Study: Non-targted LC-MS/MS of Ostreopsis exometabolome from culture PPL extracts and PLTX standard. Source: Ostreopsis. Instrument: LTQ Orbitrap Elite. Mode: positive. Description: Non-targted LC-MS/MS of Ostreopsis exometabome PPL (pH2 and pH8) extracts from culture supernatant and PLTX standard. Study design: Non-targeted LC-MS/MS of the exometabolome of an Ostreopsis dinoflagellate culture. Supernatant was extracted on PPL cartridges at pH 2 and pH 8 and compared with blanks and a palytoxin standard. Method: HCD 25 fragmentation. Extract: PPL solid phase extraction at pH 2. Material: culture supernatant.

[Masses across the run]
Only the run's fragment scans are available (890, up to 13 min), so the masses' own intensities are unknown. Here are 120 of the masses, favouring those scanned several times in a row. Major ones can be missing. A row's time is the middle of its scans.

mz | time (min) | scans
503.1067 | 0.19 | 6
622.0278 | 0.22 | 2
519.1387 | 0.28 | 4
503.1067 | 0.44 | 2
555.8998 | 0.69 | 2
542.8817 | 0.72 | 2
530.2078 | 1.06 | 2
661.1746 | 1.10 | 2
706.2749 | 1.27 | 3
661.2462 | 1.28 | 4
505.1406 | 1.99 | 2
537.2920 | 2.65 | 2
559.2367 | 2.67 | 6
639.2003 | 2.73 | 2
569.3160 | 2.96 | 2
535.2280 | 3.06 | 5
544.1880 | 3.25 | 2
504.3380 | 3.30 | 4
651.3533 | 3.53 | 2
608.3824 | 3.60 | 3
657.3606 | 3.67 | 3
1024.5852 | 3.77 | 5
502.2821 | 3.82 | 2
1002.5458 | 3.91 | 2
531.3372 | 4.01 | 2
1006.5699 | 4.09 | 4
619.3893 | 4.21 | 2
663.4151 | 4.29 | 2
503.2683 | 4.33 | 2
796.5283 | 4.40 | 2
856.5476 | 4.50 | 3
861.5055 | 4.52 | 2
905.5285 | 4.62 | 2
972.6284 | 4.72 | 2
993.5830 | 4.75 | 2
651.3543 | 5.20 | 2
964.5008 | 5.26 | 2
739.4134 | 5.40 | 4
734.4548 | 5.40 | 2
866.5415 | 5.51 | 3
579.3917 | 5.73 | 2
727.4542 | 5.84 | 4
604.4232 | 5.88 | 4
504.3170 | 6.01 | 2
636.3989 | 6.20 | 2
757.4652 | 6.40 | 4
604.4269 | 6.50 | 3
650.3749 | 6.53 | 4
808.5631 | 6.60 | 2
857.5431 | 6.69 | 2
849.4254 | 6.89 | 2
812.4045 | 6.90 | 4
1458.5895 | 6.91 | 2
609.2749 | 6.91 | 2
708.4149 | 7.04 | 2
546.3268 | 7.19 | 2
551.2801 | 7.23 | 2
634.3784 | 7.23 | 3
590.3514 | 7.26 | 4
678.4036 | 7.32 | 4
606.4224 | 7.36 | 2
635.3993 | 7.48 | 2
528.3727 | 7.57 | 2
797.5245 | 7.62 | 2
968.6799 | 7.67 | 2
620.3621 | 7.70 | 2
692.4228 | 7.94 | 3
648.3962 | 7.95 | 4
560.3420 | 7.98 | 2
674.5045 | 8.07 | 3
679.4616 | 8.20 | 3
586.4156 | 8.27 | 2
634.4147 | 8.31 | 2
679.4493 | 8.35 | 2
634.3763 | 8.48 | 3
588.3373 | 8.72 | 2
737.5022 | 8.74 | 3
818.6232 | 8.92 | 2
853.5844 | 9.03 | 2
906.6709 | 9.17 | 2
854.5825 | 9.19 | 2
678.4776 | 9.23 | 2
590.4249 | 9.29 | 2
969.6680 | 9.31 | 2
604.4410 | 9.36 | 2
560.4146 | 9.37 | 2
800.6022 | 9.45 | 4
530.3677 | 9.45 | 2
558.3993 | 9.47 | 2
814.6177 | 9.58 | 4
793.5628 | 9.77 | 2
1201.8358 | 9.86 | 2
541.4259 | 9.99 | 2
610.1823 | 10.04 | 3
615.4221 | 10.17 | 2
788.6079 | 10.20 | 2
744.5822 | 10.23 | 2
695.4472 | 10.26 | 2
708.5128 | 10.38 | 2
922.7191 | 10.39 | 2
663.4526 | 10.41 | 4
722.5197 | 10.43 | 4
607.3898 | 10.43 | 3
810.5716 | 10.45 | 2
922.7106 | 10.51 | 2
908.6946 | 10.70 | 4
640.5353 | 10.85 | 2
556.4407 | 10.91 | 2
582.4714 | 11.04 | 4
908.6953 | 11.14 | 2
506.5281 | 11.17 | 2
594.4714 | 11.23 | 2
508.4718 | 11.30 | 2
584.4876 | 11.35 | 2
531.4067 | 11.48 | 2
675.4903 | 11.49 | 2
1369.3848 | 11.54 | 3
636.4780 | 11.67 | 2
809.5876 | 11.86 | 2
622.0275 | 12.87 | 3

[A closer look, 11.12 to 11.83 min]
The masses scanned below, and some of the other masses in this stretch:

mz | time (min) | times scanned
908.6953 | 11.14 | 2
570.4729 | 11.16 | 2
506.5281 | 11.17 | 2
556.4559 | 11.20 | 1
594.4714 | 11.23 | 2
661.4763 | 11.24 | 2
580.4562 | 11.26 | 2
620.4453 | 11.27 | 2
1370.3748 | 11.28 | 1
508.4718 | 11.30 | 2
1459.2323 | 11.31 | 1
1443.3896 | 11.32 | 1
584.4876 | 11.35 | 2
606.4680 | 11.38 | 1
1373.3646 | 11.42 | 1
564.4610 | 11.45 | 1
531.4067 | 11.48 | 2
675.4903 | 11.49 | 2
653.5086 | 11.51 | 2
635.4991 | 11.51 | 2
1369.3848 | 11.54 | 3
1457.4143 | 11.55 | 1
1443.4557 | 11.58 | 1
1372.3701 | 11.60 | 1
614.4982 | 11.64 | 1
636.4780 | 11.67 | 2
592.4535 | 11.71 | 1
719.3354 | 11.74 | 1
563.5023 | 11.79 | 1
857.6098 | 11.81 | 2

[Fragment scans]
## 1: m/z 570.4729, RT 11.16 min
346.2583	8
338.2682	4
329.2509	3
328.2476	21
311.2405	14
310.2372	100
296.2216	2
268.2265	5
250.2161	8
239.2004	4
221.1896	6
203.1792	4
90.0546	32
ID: Tentative composition C33H64NO6+.
Peaks:
  221.1896 C15H25O+
  239.2004 C15H27O2+
  250.2161 C16H28NO+
  268.2265 C16H30NO2+
  310.2372 C18H32NO3+
  328.2476 C18H34NO4+
  346.2583 C18H36NO5+

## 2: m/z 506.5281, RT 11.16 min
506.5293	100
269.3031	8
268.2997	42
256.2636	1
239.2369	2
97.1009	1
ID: Composition C34H68NO+; not identified further. Class: Fatty Acyls.
Peaks:
  239.2369 C16H31O+
  268.2997 C18H38N+
  506.5293 C34H68NO+ precursor

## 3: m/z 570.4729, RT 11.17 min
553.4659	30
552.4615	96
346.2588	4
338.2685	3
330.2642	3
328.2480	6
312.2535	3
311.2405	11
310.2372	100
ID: Tentative composition C33H64NO6+.
Peaks:
  310.2372 C18H32NO3+
  328.2480 C18H34NO4+
  346.2588 C18H36NO5+
  552.4615 C33H62NO5+ (loss of H2O)

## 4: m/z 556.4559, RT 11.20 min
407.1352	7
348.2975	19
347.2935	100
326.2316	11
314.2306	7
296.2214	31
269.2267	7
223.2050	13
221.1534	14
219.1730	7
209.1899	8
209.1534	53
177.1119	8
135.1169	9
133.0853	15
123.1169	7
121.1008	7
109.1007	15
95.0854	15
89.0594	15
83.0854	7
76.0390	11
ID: By mass alone: 135.1169 C10H15+, 123.1169 C9H15+, 121.1008 C9H13+, 109.1007 C8H13+, 95.0854 C7H11+, 89.0594 C4H9O2+, 83.0854 C6H11+, 76.0390 C2H6NO2+. Commonly read as 89.0594 (polyethylene glycol unit), though other structures fit. Formula: undetermined. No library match.

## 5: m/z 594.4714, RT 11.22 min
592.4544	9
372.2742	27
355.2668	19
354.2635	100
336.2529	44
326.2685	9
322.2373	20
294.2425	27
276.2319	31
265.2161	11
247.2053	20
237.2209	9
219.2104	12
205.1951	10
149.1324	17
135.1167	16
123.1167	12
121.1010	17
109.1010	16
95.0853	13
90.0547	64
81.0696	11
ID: Formula candidates: C35H64NO6+, score 0.79. Under C35H64NO6+: assigned product ions: 372.2742 C20H38NO5+, 354.2635 C20H36NO4+, 336.2529 C20H34NO3+, 326.2685 C19H36NO3+, 322.2373 C19H32NO3+, 294.2425 C18H32NO2+, 276.2319 C18H30NO+, 265.2161 C17H29O2+, 247.2053 C17H27O+, 237.2209 C16H29O+, 219.2104 C16H27+, 205.1951 C15H25+, 149.1324 C11H17+, 135.1167 C10H15+, 123.1167 C9H15+, 121.1010 C9H13+, 109.1010 C8H13+, 95.0853 C7H11+, 81.0696 C6H9+. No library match.

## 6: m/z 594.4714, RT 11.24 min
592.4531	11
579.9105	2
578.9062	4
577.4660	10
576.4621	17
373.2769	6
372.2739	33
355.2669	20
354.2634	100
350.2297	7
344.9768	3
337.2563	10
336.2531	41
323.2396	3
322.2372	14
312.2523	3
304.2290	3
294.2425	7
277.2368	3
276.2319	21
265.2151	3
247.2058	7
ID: C35H64NO6+ fits the precursor's mass; [M+H]+ of C35H63NO6. Structure not assigned.
Peaks:
  247.2058 C17H27O+
  276.2319 C18H30NO+
  294.2425 C18H32NO2+
  322.2372 C19H32NO3+
  336.2531 C20H34NO3+
  354.2634 C20H36NO4+
  372.2739 C20H38NO5+
  576.4621 C35H62NO5+ (loss of H2O)

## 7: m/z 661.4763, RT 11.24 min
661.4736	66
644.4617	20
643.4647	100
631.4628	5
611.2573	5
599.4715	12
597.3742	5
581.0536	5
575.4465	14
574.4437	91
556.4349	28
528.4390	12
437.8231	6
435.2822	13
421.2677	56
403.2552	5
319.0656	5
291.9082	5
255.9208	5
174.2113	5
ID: C36H66N2NaO7+; most likely C36H66N2O7 as [M+Na]+. No structure assigned. Class: Carboxylic acids and derivatives.
Peaks:
  403.2552 C21H36N2NaO4+
  435.2822 C22H40N2NaO5+
  631.4628 C35H64N2NaO6+ (loss of CH2O)
  643.4647 C36H64N2NaO6+ (loss of H2O)
  661.4736 C36H66N2NaO7+ precursor
Ranked candidates for C36H66N2O7 [M+Na]+:
  CC(C)CCCCCCCC=CCCC(=O)OC(CCCCCCCCCCC(C)C)CC(=O)NCC(=O)NC(CO)C(=O)O: 0.53
  CCCCCC=CCCCCCCCC(=O)OC(CCCCCCCC)CCCCCCC(=O)NCC(=O)NC(CO)C(=O)O: 0.13
  none of these: 0.34

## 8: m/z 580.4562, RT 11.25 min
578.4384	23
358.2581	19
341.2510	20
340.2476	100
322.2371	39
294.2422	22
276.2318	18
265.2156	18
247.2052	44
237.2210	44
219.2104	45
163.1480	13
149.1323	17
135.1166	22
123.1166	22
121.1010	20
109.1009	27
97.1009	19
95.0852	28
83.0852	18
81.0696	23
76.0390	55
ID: Tentative composition C34H62NO6+.
Peaks:
  76.0390 C2H6NO2+
  81.0696 C6H9+
  83.0852 C6H11+
  95.0852 C7H11+
  97.1009 C7H13+
  109.1009 C8H13+
  121.1010 C9H13+
  123.1166 C9H15+
  135.1166 C10H15+
  149.1323 C11H17+
  163.1480 C12H19+
  219.2104 C16H27+
  237.2210 C16H29O+
  247.2052 C17H27O+
  265.2156 C17H29O2+
  276.2318 C18H30NO+
  294.2422 C18H32NO2+
  322.2371 C19H32NO3+
  340.2476 C19H34NO4+
  358.2581 C19H36NO5+

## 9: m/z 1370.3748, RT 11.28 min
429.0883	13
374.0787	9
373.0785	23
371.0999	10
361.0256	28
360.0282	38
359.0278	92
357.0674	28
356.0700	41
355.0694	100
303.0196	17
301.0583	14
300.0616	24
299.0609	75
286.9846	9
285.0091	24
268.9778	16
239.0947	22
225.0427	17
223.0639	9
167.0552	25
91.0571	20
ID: Likely siloxane background ion.

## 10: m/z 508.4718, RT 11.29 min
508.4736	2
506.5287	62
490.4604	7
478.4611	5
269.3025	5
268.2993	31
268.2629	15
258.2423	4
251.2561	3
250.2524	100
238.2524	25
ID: Likely the lipid Cer 32:2;O2 (C32H61NO3, [M+H]+).
Peaks:
  238.2524 C16H32N+
  250.2524 C17H32N+
  258.2423 C15H32NO2+
  268.2629 C17H34NO+
  268.2993 C18H38N+
  478.4611 C31H60NO2+ (loss of CH2O)
  490.4604 C32H60NO2+ (loss of H2O)
  508.4736 C32H62NO3+ precursor

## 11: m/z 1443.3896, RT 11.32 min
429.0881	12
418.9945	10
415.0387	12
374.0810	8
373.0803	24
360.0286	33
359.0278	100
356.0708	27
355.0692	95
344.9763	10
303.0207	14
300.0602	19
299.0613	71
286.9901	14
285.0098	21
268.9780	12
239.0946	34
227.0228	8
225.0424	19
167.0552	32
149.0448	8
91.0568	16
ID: Likely siloxane background ion.

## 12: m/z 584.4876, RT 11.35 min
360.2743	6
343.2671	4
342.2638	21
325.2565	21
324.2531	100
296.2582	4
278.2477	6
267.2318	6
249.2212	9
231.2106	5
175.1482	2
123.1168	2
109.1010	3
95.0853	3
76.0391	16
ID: C34H66NO6+; most likely C34H65NO6 as [M+H]+. No structure assigned. Class: Carboxylic acids and derivatives.
Peaks:
  76.0391 C2H6NO2+
  231.2106 C17H27+
  249.2212 C17H29O+
  267.2318 C17H31O2+
  278.2477 C18H32NO+
  324.2531 C19H34NO3+
  342.2638 C19H36NO4+
  360.2743 C19H38NO5+

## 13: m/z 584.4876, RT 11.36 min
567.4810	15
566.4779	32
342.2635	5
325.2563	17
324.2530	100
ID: C34H66NO6+; most likely C34H65NO6 as [M+H]+. No structure assigned.
Peaks:
  324.2530 C19H34NO3+
  342.2635 C19H36NO4+
  566.4779 C34H64NO5+ (loss of H2O)

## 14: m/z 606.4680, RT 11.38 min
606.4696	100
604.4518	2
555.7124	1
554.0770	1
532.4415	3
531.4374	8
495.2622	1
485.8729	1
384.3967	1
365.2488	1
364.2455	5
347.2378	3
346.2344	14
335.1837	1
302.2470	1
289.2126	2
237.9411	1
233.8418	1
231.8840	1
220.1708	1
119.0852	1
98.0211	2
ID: Comes out with scan 12, and together they fit one molecule, C34H65NO6, as [M+H]+ there and [M+Na]+ here. So this ion is probably C34H65NNaO6+.
Peaks:
  98.0211 C2H5NNaO2+
  119.0852 C9H11+
  289.2126 C17H30NaO2+
  302.2470 C20H32NO+
  335.1837 C17H28NaO5+
  346.2344 C19H33NNaO3+
  364.2455 C19H35NNaO4+
  531.4374 C32H60NaO4+ (loss of C2H5NO2)
  606.4696 C34H65NNaO6+ precursor

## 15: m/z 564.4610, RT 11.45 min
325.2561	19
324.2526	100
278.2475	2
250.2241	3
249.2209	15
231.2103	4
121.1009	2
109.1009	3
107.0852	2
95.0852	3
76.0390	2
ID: Formula candidates: C34H62NO5+, score 0.62. If right, neutral C34H58O5, [M+NH4]+. Under C34H62NO5+: assigned product ions: 324.2526 C19H34NO3+, 249.2209 C17H29O+. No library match.

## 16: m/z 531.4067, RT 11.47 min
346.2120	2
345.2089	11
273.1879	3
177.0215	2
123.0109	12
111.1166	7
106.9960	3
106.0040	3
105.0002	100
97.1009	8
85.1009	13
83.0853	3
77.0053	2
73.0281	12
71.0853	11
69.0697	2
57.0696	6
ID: Level 3: C30H58O5S | [M+H]+ | CCCCCCCCCCCCOC(=O)CCSCCC(=O)OCCCCCCC(O)CCCCC or isomer Chain isomers are possible. Class: Organic acids and derivatives > Carboxylic acids and derivatives.
Peaks:
  71.0853 C5H11+
  73.0281 C3H5O2+
  77.0053 C2H5OS+
  83.0853 C6H11+
  85.1009 C6H13+
  97.1009 C7H13+
  105.0002 C3H5O2S+
  111.1166 C8H15+
  123.0109 C3H7O3S+
  177.0215 C6H9O4S+
  273.1879 C15H29O2S+
  345.2089 C18H33O4S+ (loss of C12H26O)

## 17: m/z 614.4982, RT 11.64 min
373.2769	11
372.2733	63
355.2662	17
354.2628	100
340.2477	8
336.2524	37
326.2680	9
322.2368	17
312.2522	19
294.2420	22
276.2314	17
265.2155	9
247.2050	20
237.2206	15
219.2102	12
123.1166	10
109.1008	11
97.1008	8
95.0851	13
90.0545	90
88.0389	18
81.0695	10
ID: C35H68NO7+; most likely C35H67NO7 as [M+H]+. No structure assigned.
Peaks:
  81.0695 C6H9+
  88.0389 C3H6NO2+
  90.0545 C3H8NO2+
  95.0851 C7H11+
  97.1008 C7H13+
  109.1008 C8H13+
  123.1166 C9H15+
  219.2102 C16H27+
  237.2206 C16H29O+
  247.2050 C17H27O+
  265.2155 C17H29O2+
  276.2314 C18H30NO+
  294.2420 C18H32NO2+
  312.2522 C18H34NO3+
  322.2368 C19H32NO3+
  326.2680 C19H36NO3+
  336.2524 C20H34NO3+
  340.2477 C19H34NO4+
  354.2628 C20H36NO4+
  372.2733 C20H38NO5+

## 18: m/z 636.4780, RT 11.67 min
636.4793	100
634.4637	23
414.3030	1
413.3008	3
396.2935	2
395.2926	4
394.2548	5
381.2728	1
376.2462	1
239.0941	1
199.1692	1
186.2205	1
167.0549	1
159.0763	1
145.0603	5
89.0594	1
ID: Comes out with scan 17, and together they fit one molecule, C35H67NO7, as [M+H]+ there and [M+Na]+ here. The ion is then C35H67NNaO7+.

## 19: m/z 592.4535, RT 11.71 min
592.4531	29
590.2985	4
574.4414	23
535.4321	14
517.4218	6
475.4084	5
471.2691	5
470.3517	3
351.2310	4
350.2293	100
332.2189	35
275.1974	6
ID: Losses from the precursor: H2O to 574.4414. Formula candidates: C30H62N3O8+, score 0.10. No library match.

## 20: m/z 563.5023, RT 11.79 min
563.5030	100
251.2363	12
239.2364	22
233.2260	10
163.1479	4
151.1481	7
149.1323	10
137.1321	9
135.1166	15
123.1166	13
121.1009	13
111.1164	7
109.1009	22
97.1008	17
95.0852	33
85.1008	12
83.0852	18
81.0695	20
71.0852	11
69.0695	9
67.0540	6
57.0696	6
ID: Composition C36H67O4+; not identified further. Class: Glycerolipids.
Peaks:
  57.0696 C4H9+
  67.0540 C5H7+
  69.0695 C5H9+
  71.0852 C5H11+
  81.0695 C6H9+
  83.0852 C6H11+
  85.1008 C6H13+
  95.0852 C7H11+
  97.1008 C7H13+
  109.1009 C8H13+
  111.1164 C8H15+
  121.1009 C9H13+
  123.1166 C9H15+
  135.1166 C10H15+
  137.1321 C10H17+
  149.1323 C11H17+
  151.1481 C11H19+
  163.1479 C12H19+
  233.2260 C17H29+
  239.2364 C16H31O+
  251.2363 C17H31O+
  563.5030 C36H67O4+ precursor

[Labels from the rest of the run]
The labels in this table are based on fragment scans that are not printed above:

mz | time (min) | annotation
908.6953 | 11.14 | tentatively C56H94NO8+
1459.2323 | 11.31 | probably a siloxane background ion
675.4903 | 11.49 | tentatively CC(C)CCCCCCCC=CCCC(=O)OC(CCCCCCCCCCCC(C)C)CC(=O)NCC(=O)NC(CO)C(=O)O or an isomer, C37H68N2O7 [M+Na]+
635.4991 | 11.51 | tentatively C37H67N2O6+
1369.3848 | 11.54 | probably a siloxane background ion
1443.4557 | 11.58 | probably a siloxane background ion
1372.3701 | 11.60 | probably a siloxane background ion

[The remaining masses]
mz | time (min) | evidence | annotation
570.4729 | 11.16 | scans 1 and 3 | tentatively C33H64NO6+
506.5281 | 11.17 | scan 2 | C34H68NO+
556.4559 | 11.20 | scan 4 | no label
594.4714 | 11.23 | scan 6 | probably C35H63NO6 [M+H]+
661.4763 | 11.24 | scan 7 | probably C36H66N2O7 [M+Na]+
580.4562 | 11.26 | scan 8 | tentatively C34H62NO6+
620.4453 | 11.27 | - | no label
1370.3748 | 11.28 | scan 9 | probably a siloxane background ion
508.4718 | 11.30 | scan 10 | likely Cer 32:2;O2, C32H61NO3 [M+H]+
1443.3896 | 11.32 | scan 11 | probably a siloxane background ion
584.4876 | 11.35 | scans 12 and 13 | probably C34H65NO6 [M+H]+
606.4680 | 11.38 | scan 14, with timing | probably [M+Na]+ of the molecule that gives 584.4876 (C34H65NO6)
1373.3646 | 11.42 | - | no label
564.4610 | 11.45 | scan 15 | no label
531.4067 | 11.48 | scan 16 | tentatively CCCCCCCCCCCCOC(=O)CCSCCC(=O)OCCCCCCC(O)CCCCC or an isomer, C30H58O5S [M+H]+, usually a lab contaminant
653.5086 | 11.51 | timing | probably [M+H]+ of the molecule that gives 675.4903 (C37H68N2O7)
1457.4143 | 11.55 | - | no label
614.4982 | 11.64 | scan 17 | probably C35H67NO7 [M+H]+
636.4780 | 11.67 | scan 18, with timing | probably [M+Na]+ of the molecule that gives 614.4982 (C35H67NO7)
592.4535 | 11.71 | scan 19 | no label
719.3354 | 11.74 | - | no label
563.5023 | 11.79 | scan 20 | C36H67O4+
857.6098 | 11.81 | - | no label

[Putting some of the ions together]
- At 11.35 min, 2 masses probably come from one molecule, C34H65NO6: 584.4876 [M+H]+ and 606.4680 [M+Na]+.
- At 11.49 min, 2 masses probably come from one molecule, tentatively CC(C)CCCCCCCC=CCCC(=O)OC(CCCCCCCCCCCC(C)C)CC(=O)NCC(=O)NC(CO)C(=O)O or an isomer (C37H68N2O7): 675.4903 [M+Na]+ and 653.5086 [M+H]+.
- At 11.64 min, 2 masses probably come from one molecule, C35H67NO7: 614.4982 [M+H]+ and 636.4780 [M+Na]+.